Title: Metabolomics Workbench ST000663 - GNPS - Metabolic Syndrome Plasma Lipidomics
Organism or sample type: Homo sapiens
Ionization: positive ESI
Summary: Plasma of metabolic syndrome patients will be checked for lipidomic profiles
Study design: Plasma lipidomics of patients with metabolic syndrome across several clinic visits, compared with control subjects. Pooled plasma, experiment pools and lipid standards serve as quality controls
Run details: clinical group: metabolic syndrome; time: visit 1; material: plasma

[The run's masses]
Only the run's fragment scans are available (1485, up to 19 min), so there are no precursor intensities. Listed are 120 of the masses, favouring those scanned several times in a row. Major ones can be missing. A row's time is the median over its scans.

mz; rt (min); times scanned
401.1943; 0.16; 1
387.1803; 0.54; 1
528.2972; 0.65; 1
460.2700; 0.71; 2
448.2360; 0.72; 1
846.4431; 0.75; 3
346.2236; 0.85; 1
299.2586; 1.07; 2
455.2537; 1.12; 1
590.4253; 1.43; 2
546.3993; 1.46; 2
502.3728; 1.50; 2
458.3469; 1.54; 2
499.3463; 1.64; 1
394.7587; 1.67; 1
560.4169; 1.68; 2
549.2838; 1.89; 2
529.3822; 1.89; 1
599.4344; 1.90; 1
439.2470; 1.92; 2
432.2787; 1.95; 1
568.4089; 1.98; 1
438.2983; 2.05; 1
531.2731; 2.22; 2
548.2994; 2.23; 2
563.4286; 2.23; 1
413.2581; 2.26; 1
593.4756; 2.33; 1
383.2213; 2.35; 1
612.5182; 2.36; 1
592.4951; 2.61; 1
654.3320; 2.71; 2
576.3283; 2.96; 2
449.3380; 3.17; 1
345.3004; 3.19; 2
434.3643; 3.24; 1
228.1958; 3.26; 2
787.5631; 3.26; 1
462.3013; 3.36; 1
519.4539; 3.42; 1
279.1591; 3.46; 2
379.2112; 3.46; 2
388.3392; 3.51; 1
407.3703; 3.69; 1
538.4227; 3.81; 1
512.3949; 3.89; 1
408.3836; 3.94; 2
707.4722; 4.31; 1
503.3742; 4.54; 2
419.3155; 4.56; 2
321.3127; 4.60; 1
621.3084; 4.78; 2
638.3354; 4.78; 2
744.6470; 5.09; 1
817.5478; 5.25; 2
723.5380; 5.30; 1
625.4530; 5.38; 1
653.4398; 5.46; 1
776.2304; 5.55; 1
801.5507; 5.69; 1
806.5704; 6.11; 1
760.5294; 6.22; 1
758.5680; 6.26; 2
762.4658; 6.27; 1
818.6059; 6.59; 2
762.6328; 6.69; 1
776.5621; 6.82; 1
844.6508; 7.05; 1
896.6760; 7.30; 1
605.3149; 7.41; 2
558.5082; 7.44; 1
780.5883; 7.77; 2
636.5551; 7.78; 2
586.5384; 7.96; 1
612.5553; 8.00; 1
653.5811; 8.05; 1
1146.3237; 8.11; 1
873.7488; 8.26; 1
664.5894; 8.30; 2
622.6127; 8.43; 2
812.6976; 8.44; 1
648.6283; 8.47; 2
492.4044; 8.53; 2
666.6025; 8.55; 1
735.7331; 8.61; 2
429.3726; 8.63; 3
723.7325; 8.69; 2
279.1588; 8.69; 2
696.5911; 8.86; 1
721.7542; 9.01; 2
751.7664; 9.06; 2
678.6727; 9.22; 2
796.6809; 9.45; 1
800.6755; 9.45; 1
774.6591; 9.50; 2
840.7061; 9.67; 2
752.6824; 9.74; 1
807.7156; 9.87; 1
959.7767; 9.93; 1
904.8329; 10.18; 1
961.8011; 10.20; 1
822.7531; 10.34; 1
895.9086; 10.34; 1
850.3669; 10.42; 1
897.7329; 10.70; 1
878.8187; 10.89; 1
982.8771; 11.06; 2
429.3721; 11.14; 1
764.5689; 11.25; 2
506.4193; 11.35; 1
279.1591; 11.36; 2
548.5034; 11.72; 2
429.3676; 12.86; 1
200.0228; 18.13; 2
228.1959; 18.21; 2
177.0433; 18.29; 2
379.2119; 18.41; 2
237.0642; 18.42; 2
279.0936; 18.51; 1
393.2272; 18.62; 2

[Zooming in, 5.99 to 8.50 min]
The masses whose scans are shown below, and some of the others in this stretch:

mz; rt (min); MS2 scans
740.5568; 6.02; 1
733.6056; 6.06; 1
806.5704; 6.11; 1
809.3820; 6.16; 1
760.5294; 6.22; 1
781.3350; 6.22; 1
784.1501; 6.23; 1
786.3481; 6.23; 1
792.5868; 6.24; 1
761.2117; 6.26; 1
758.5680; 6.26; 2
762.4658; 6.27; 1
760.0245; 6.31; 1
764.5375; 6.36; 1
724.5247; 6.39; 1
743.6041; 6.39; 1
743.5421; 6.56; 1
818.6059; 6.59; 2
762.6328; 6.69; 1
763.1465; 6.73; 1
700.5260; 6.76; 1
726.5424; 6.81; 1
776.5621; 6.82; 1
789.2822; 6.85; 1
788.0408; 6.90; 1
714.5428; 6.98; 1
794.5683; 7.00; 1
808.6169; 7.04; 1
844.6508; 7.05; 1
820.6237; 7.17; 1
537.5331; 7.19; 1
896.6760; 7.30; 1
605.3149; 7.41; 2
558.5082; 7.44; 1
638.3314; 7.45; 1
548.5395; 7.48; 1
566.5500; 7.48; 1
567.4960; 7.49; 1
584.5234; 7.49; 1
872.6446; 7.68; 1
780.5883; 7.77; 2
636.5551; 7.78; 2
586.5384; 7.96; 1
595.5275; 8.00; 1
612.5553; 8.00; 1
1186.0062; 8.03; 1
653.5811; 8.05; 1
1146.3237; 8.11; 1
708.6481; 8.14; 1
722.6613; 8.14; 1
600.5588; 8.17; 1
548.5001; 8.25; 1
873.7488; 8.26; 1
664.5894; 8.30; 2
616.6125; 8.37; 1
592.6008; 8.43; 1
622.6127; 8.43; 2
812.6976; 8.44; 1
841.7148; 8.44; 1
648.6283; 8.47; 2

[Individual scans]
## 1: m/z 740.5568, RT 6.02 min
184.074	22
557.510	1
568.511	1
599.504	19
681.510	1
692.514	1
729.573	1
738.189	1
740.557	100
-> Lipid: PC O-34:4 (C42H78NO7P, [M+H]+).

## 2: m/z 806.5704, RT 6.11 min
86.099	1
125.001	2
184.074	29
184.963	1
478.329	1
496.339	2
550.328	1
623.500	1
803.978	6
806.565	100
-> Assigned ions: 496.339 C24H51NO7P+, 184.074 C5H15NO4P+. Lipid: PC 38:6 (C46H80NO8P, [M+H]+).

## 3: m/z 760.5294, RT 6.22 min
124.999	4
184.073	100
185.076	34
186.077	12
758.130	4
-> [M+H]+ of PC O-36:8, C44H74NO7P (rule-based lipid annotation).

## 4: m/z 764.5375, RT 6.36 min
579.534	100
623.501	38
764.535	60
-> No confident match or formula.

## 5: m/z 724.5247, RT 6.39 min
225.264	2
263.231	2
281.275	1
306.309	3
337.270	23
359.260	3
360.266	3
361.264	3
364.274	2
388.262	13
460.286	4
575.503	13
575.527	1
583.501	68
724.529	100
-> Likely formula C41H74NO7P ([M+H]+, ion C41H75NO7P+). A better scan would help confirm this. Confidence 0.72.

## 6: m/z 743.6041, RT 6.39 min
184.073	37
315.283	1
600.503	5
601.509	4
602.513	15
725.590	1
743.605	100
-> Lipid: SM 37:2;O2 (C42H83N2O6P, [M+H]+).

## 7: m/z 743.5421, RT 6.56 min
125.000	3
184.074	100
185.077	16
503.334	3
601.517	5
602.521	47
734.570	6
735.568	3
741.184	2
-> Mass differences fit C2H8NO4P to 602.521. Ion formula probably C41H77NO8P+. What was isolated is the M+1 isotope of that ion. Confidence 0.76.

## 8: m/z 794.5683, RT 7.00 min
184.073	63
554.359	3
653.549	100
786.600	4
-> Mass differences fit C2H8NO4P to 653.549. Ion formula probably C45H81NO8P+.

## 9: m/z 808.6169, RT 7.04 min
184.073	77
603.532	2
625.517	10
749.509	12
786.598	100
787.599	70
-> Ion formula probably C45H88NNaO7P+. Another ion of the same compound would help confirm this.

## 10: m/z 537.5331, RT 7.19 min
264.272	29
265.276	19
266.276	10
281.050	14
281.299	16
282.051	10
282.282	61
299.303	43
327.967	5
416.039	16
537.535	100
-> Ion formula C34H69N2O2+; adduct and structure open. A better scan would help confirm this.

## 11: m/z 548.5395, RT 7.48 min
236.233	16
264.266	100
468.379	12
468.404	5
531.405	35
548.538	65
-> Ion formula probably C36H70NO2+. A better scan would help confirm this.

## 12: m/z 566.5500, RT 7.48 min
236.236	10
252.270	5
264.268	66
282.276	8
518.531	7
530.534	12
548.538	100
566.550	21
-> Lipid Cer 18:1;O2/18:0 (C36H71NO3, [M+H]+), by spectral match. Compound class: ceramide.

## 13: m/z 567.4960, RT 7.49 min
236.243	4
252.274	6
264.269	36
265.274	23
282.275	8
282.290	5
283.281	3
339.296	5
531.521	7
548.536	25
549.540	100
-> Ion formula probably C35H67O5+. Another ion of the same compound would help confirm this. Some main peaks are unassigned, so the spectrum may be mixed.

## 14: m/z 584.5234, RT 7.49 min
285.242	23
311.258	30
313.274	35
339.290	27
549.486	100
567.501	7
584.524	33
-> diacylglycerol; DG 32:1; C35H66O5; [M+NH4]+.

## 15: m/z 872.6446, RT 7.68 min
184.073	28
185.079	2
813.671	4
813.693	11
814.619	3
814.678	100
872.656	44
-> Ion formula probably C50H92NNaO7P+. Some main peaks are unassigned, so the spectrum may be mixed.

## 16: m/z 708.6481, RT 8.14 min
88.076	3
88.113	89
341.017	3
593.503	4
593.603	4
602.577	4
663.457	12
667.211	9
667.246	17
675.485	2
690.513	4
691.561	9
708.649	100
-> Small ions: 88.113 C5H14N+. Ranked ion formulas (unconfirmed): C44H86NO5+ 0.26.

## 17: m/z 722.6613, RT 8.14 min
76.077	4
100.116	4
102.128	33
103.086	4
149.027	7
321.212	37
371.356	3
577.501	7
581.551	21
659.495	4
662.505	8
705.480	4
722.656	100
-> Small ions: 103.086 C4H11N2O+, 102.128 C6H16N+.

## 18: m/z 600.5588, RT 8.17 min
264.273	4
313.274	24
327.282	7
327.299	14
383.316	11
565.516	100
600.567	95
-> Ranked ion formulas (unconfirmed): C36H74NO5+ 0.38. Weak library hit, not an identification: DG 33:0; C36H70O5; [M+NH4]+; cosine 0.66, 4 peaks.

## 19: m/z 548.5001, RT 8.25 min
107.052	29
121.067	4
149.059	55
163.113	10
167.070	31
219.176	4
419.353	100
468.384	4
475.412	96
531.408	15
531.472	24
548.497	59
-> Mass differences fit NH3 to 531.472. Small ions: 163.113 C11H15O+.

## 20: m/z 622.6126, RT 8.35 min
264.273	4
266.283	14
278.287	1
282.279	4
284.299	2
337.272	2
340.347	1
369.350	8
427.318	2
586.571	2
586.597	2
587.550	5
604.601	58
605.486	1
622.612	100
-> Mass differences fit H2O to 604.601. Likely formula C40H79NO3 ([M+H]+, ion C40H80NO3+). Confidence 0.97. Class: Sphingolipids.

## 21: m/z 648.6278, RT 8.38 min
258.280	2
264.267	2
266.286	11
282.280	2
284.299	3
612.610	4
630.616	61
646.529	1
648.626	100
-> Mass differences fit H2O to 630.616. Probably Cer 42:2;O2, C42H81NO3, as [M+H]+. Confidence 0.90.

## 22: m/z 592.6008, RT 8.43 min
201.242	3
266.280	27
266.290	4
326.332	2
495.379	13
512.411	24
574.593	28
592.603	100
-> Mass differences fit H2O to 574.593. Ion formula probably C39H78NO2+.

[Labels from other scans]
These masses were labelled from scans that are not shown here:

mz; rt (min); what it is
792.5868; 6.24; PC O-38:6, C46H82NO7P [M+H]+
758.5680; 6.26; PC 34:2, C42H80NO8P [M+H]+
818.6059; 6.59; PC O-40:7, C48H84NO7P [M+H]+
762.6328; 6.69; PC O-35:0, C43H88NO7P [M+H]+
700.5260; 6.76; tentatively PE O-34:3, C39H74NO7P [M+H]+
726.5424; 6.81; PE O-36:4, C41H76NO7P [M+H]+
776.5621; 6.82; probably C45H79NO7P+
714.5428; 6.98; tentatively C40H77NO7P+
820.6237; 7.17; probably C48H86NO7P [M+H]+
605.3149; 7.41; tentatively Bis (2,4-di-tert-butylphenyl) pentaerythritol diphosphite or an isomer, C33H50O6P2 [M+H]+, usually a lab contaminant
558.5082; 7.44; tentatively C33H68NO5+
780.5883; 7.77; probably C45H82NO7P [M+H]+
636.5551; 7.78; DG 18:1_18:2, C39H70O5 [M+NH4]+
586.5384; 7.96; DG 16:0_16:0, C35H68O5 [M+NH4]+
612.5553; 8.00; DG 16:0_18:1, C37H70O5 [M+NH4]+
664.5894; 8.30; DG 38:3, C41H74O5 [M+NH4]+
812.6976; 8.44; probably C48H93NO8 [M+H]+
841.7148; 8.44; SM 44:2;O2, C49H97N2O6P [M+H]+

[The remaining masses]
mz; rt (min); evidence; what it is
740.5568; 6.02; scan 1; PC O-34:4, C42H78NO7P [M+H]+
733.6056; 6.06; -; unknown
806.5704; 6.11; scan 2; PC 38:6, C46H80NO8P [M+H]+
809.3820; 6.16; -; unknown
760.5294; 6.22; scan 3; PC O-36:8, C44H74NO7P [M+H]+
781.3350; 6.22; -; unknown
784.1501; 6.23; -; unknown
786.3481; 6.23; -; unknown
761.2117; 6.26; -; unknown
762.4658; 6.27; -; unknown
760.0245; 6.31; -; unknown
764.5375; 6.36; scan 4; unknown
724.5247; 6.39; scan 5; probably C41H74NO7P [M+H]+
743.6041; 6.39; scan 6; SM 37:2;O2, C42H83N2O6P [M+H]+
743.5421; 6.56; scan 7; perhaps an isotope peak of C41H77NO8P+
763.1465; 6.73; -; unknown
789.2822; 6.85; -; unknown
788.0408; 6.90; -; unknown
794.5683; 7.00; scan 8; tentatively C45H81NO8P+
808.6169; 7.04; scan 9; tentatively C45H88NNaO7P+
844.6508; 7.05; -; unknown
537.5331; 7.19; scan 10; probably C34H69N2O2+
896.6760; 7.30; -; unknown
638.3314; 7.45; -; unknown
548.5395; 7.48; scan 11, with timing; probably [M+H-H2O]+ of the molecule that gives 566.5500 (putatively Cer 18:1;O2/18:0)
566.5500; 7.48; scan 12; putatively Cer 18:1;O2/18:0, C36H71NO3 [M+H]+
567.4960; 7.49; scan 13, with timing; probably [M+H]+ of the molecule that gives 584.5234 (DG 32:1)
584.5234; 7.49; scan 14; DG 32:1, C35H66O5 [M+NH4]+
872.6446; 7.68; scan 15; tentatively C50H92NNaO7P+ (the spectrum may be mixed)
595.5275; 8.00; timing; probably [M+H]+ of the molecule that gives 612.5553 (DG 16:0_18:1)
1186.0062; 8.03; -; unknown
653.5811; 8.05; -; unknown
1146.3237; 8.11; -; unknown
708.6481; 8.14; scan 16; unknown
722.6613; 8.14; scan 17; unknown
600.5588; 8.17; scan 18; unknown
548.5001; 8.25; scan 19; unknown
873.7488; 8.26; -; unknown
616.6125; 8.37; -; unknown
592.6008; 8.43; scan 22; tentatively C39H78NO2+
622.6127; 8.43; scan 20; probably C40H79NO3 [M+H]+
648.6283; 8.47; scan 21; likely Cer 42:2;O2, C42H81NO3 [M+H]+

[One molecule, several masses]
- At 7.48 min, 2 masses probably come from one molecule, putatively Cer 18:1;O2/18:0 (C36H71NO3): 566.5500 [M+H]+ and 548.5395 [M+H-H2O]+.
- At 7.49 min, 2 masses probably come from one molecule, DG 32:1 (C35H66O5): 584.5234 [M+NH4]+ and 567.4960 [M+H]+.
- At 8.00 min, 2 masses probably come from one molecule, DG 16:0_18:1 (C37H70O5): 612.5553 [M+NH4]+ and 595.5275 [M+H]+.